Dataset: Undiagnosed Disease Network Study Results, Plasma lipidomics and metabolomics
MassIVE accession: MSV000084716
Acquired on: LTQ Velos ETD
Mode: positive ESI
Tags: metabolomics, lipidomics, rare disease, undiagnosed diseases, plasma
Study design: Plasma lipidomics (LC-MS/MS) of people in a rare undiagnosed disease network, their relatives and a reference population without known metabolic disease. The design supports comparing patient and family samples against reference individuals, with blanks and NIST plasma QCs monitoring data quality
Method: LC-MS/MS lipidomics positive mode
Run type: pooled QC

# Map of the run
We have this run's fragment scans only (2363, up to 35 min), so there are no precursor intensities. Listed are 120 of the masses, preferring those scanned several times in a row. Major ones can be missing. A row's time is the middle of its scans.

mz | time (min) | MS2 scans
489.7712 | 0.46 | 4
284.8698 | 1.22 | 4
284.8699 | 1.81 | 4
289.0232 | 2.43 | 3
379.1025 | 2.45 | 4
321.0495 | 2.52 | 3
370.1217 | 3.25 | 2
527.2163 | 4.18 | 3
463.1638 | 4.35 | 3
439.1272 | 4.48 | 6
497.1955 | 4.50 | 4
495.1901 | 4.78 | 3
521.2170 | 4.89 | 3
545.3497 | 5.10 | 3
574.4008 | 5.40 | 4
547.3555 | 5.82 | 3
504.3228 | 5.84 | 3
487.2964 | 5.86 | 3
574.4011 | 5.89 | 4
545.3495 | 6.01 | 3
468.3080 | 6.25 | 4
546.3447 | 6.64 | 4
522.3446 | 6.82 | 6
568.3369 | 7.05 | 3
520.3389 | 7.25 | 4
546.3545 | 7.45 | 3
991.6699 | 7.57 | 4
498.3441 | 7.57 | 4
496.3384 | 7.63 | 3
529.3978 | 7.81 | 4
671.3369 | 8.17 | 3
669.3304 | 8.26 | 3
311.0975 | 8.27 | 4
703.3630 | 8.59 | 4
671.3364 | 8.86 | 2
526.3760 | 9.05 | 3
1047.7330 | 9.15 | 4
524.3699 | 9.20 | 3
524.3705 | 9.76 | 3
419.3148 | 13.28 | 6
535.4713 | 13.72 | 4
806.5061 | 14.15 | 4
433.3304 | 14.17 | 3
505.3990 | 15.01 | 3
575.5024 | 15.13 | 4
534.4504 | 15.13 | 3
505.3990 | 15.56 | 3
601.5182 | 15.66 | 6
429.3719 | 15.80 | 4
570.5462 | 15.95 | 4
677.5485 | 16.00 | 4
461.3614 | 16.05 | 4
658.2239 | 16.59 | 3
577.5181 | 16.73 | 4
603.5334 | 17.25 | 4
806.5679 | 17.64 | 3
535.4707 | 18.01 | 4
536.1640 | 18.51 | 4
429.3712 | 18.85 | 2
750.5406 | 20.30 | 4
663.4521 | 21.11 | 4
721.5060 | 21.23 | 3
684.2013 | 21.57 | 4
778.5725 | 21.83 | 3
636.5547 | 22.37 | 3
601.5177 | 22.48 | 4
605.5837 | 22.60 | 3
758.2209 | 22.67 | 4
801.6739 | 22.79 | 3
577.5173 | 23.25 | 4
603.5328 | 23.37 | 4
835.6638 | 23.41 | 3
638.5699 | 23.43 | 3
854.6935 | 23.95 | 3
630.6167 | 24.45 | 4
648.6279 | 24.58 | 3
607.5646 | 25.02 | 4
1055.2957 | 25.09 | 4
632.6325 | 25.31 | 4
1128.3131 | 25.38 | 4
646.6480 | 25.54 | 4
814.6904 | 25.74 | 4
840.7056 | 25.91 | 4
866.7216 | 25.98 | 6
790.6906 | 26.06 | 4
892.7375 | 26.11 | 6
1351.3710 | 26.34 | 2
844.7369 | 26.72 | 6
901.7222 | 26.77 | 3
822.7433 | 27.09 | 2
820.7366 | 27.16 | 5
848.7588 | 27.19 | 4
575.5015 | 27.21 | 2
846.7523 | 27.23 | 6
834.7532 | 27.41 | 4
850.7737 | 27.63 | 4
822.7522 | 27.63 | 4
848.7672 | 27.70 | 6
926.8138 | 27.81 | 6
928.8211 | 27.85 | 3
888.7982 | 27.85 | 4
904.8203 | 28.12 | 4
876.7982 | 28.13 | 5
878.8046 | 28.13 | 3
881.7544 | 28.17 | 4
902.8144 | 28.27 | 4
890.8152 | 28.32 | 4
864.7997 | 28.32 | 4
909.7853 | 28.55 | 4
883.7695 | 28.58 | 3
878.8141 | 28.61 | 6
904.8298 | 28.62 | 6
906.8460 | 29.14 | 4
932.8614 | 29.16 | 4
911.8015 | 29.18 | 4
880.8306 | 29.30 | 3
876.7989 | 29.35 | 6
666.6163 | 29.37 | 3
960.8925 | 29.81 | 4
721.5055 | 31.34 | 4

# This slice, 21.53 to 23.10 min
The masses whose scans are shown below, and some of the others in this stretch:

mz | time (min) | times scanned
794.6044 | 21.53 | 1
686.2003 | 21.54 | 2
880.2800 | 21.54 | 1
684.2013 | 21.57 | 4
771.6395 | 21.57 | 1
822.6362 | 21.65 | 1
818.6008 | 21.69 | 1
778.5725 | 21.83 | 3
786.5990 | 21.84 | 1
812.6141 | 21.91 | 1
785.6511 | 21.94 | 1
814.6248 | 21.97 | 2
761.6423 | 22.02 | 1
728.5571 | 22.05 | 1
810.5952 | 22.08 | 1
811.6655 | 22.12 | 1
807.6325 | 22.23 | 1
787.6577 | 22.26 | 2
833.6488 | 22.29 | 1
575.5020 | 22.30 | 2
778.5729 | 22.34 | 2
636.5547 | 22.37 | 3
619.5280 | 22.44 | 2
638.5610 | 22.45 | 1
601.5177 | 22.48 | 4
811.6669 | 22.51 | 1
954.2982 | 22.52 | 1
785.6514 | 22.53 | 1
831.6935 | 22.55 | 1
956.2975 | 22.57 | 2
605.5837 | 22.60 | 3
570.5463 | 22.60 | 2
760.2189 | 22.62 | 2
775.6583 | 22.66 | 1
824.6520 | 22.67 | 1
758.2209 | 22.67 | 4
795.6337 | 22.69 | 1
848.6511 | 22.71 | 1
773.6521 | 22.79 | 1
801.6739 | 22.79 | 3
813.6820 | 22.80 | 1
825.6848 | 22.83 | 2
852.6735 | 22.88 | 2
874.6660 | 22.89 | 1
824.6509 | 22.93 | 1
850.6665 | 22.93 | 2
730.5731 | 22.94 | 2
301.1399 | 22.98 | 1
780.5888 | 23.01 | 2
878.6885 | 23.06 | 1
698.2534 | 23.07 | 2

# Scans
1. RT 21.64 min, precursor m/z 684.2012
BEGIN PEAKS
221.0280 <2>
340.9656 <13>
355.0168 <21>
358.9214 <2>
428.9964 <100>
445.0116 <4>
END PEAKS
Reads as siloxane background ion. This scan alone may not settle the call. Estimated probability 0.93.

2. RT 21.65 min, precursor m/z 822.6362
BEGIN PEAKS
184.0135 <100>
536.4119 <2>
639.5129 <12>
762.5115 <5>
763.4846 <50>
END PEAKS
Best ion formula, uncertain: C48H89NO7P+. This scan alone may not settle the call. Estimated probability 0.73.
Annotated peaks: 639.5129: C38H72O5P+ loss of C10H17NO2

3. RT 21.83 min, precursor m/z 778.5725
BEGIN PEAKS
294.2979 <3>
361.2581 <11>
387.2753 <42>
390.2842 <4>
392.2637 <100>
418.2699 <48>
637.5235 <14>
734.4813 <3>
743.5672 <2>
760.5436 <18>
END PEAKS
Composition C45H81NO7P+; not identified further. This scan alone may not settle the call.

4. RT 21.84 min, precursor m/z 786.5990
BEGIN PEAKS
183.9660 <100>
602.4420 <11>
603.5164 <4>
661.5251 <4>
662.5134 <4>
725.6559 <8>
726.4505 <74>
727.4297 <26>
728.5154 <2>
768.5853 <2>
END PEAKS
Best ion formula, uncertain: C44H85NO8P+. Much of the strong signal is not assigned to this ion.

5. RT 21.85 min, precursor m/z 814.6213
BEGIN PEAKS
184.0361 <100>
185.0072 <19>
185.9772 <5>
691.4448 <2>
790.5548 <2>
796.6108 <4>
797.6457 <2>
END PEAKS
A weak lead: PC 38:3, C46H86NO8P, [M+H]+. The selected precursor is its M+2 isotope peak. Estimated probability 0.65.

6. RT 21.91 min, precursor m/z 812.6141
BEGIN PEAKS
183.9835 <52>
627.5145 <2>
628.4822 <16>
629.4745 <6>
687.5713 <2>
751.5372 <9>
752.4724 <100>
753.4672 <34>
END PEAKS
Best ion formula, uncertain: C46H87NO8P+. Much of the strong signal is not assigned to this ion.

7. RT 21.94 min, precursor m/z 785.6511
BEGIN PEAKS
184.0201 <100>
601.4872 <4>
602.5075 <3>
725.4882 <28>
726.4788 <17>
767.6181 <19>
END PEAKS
Best ion formula, uncertain: C45H90N2O6P+.

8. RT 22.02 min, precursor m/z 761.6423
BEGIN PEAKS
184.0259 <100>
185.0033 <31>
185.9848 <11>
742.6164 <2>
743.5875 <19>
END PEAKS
Best ion formula, uncertain: C43H88N2O6P+. The selected precursor is its M+2 isotope peak.

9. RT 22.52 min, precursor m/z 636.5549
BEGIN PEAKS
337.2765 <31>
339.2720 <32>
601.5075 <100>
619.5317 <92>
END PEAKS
Best ion formula, uncertain: C39H74NO5+.

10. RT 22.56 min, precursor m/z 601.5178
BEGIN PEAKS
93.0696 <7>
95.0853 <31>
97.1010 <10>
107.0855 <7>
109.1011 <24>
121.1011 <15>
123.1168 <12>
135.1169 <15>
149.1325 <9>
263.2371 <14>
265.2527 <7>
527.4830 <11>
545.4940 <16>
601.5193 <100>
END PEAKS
Ion C39H69O4+, likely [M+H-H2O]+ of C39H70O5; structure open. Estimated probability 0.85.
Annotated peaks: 93.0696: C7H9+ | 95.0853: C7H11+ | 97.1010: C7H13+ | 107.0855: C8H11+ | 109.1011: C8H13+ | 121.1011: C9H13+ | 123.1168: C9H15+ | 135.1169: C10H15+ | 149.1325: C11H17+ | 263.2371: C18H31O+ | 265.2527: C18H33O+ | 527.4830: C36H63O2+ loss of C3H6O2 | 545.4940: C36H65O3+ loss of C3H4O | 601.5193: C39H69O4+ precursor

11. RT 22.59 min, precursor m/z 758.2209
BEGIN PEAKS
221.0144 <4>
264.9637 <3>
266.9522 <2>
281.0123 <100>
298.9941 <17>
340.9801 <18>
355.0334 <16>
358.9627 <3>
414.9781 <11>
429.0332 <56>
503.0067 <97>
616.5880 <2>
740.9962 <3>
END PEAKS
Reads as siloxane background ion. This scan alone may not settle the call. Estimated probability 0.93.

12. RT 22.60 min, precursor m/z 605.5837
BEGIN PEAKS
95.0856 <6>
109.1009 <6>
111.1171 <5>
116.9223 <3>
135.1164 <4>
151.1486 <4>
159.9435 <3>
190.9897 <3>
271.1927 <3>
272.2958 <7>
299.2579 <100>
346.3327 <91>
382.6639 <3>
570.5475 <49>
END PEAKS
Losses from the precursor: H2O + NH3 to 570.5475. Small ions: 111.1171 C8H15+, 109.1009 C8H13+, 95.0856 C7H11+.

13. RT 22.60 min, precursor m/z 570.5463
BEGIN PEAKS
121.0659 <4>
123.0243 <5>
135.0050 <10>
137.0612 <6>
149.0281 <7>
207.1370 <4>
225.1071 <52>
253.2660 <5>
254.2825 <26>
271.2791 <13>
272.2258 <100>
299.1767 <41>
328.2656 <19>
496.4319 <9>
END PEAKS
Best ion formula, uncertain: C35H72NO4+. This scan alone may not settle the call. Much of the strong signal is not assigned to this ion.

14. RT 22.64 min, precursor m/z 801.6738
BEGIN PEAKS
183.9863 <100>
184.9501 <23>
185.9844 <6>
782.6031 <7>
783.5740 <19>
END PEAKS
Best ion formula, uncertain: C46H92N2O6P+. The selected precursor is its M+2 isotope peak.

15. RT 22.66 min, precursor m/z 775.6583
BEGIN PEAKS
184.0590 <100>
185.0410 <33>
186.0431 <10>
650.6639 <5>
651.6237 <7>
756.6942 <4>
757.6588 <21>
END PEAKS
Best ion formula, uncertain: C44H90N2O6P+. The selected precursor is its M+2 isotope peak.

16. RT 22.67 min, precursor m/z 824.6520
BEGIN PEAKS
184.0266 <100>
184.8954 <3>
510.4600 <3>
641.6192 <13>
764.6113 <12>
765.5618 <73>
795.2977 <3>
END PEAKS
Composition C48H91NO7P+; not identified further. This scan alone may not settle the call.

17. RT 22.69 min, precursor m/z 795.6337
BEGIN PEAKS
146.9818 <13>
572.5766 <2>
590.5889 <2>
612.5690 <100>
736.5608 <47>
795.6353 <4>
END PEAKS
Ion C44H89N2NaO6P+, likely [M+Na]+ of C44H89N2O6P; structure open. Estimated probability 0.76.
Annotated peaks: 146.9818: C2H5NaO4P+ | 736.5608: C41H80NNaO6P+ loss of C3H9N | 795.6353: C44H89N2NaO6P+ precursor

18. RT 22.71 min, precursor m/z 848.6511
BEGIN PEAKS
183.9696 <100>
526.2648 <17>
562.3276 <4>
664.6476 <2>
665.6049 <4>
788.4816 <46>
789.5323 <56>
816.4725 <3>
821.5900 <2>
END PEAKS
Best ion formula, uncertain: C50H91NO7P+. This scan alone may not settle the call. Much of the strong signal is not assigned to this ion.

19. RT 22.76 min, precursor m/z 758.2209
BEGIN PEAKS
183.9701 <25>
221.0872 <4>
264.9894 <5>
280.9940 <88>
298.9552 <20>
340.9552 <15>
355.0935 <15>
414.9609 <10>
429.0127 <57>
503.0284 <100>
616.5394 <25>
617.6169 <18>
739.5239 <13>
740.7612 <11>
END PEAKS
Reads as siloxane background ion. This scan alone may not settle the call. Estimated probability 0.93.

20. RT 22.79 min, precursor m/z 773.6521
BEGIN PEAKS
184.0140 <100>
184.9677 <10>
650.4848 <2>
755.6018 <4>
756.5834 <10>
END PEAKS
Probably SM 39:1;O2, C44H89N2O6P, as [M+H]+. This scan alone may not settle the call. Estimated probability 0.73.

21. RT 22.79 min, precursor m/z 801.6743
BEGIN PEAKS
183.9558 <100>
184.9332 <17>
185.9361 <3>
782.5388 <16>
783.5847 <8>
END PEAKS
Best ion formula, uncertain: C46H92N2O6P+. The selected precursor is its M+2 isotope peak.

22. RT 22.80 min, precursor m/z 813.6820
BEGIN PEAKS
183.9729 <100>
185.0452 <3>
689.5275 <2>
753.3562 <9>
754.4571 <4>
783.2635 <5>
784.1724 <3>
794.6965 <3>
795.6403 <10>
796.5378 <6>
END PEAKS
Composition C47H94N2O6P+; not identified further. This scan alone may not settle the call. Much of the strong signal is not assigned to this ion.

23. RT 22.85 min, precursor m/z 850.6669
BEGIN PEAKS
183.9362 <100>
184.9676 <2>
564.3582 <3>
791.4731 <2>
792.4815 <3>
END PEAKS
Best ion formula, uncertain: C50H93NO7P+. Much of the strong signal is not assigned to this ion.

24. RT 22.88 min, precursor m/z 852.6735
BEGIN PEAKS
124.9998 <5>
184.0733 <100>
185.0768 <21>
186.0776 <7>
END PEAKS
Probably PC O-42:5, C50H92NO7P, as [M+H]+. The selected precursor is its M+2 isotope peak. Estimated probability 0.75.

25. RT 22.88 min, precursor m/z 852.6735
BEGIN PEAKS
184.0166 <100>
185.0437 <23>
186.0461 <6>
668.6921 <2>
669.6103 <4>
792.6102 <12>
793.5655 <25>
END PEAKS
A weak lead: PC O-42:5, C50H92NO7P, [M+H]+. The selected precursor is its M+2 isotope peak. Estimated probability 0.66.

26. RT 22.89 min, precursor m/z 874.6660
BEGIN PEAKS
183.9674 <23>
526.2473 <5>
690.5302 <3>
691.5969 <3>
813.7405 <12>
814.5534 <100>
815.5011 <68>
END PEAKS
Best ion formula, uncertain: C52H93NO7P+. This scan alone may not settle the call. Much of the strong signal is not assigned to this ion.

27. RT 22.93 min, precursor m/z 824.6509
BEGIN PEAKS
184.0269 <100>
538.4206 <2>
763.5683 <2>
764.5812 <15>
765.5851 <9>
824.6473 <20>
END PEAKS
Best ion formula, uncertain: C48H91NO7P+. This scan alone may not settle the call.

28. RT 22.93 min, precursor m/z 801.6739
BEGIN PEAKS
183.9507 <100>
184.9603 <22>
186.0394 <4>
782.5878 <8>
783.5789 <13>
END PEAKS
Best ion formula, uncertain: C46H92N2O6P+. The selected precursor is its M+2 isotope peak.

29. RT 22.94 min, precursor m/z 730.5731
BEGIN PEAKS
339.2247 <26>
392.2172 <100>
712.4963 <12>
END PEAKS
Best ion formula, uncertain: C41H81NO7P+.

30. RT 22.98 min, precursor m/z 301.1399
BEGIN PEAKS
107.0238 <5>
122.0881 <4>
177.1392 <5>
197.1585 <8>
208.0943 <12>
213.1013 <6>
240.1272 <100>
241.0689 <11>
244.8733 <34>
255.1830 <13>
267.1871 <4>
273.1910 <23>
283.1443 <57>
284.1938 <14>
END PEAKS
Best ion formula, uncertain: C16H22NaO4+. This scan alone may not settle the call.

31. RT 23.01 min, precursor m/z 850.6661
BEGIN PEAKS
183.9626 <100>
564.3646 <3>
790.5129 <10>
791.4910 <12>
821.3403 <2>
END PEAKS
Best ion formula, uncertain: C50H93NO7P+. This scan alone may not settle the call.

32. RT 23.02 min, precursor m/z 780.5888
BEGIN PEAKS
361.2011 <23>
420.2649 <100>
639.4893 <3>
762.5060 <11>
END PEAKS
Best ion formula, uncertain: C45H83NO7P+. This scan alone may not settle the call. Estimated probability 0.69.
Annotated peaks: 420.2649: C24H39NO3P+

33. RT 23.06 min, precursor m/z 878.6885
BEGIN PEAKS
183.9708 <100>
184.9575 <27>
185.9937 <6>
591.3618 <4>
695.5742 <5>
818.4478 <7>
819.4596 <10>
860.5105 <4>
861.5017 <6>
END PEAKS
Best ion formula, uncertain: C52H95NO7P+. The selected precursor is its M+2 isotope peak.

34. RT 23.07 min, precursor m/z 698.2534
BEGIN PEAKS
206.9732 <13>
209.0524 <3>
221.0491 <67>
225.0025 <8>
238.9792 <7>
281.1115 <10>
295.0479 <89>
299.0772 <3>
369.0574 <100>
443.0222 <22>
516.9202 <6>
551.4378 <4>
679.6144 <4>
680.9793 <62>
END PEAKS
Reads as siloxane background ion. This scan alone may not settle the call. Estimated probability 0.93.

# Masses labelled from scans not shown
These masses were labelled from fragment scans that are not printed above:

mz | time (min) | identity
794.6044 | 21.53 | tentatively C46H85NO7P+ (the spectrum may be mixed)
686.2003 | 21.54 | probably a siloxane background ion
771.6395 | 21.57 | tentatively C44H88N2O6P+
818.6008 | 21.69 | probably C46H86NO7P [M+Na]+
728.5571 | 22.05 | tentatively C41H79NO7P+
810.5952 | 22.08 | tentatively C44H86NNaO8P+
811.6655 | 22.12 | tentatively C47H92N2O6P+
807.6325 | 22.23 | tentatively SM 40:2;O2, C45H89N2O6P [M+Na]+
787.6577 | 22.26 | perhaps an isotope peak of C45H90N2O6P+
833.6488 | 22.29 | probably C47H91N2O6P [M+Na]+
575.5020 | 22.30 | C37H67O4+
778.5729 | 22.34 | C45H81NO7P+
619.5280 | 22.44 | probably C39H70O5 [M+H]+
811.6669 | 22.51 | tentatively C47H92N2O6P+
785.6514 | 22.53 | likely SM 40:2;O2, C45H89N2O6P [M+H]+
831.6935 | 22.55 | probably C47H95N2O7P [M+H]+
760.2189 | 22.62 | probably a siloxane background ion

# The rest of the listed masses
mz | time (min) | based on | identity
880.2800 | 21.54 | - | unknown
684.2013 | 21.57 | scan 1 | probably a siloxane background ion
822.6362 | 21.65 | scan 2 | tentatively C48H89NO7P+
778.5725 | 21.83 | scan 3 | probably C45H81NO7P+
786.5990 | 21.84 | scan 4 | tentatively C44H85NO8P+ (the spectrum may be mixed)
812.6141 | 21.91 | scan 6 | tentatively C46H87NO8P+ (the spectrum may be mixed)
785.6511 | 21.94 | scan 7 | tentatively C45H90N2O6P+
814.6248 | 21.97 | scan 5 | perhaps an isotope peak of C46H87NO8P+
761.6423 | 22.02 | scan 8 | perhaps an isotope peak of C43H88N2O6P+
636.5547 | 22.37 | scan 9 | tentatively C39H74NO5+
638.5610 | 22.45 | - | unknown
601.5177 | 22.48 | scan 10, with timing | probably [M+H-H2O]+ of the molecule that gives 619.5280 (C39H70O5)
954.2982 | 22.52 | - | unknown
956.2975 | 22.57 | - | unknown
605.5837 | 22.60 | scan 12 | unknown
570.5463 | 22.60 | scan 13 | tentatively C35H72NO4+ (the spectrum may be mixed)
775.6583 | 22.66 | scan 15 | perhaps an isotope peak of C44H90N2O6P+
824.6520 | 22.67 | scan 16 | probably C48H91NO7P+
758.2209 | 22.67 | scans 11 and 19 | probably a siloxane background ion
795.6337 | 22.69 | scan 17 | probably C44H89N2O6P [M+Na]+
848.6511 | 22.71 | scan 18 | tentatively C50H91NO7P+ (the spectrum may be mixed)
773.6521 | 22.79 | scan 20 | likely SM 39:1;O2, C44H89N2O6P [M+H]+
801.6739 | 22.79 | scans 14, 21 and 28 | perhaps an isotope peak of C46H92N2O6P+
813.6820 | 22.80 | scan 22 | probably C47H94N2O6P+ (the spectrum may be mixed)
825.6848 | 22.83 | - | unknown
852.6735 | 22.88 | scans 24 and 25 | perhaps an isotope peak of C50H93NO7P+
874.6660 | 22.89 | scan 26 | tentatively C52H93NO7P+ (the spectrum may be mixed)
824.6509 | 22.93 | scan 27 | tentatively C48H91NO7P+
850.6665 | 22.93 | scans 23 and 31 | tentatively C50H93NO7P+ (the spectrum may be mixed)
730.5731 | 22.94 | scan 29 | tentatively C41H81NO7P+
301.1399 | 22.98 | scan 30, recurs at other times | tentatively C16H22NaO4+ (perhaps background, or a peak's tail)
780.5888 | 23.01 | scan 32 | tentatively C45H83NO7P+
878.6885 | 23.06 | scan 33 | perhaps an isotope peak of C52H95NO7P+
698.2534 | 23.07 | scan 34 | probably a siloxane background ion

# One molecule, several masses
- At 22.44 min, 2 masses probably come from one molecule, C39H70O5: 619.5280 [M+H]+ and 601.5177 [M+H-H2O]+.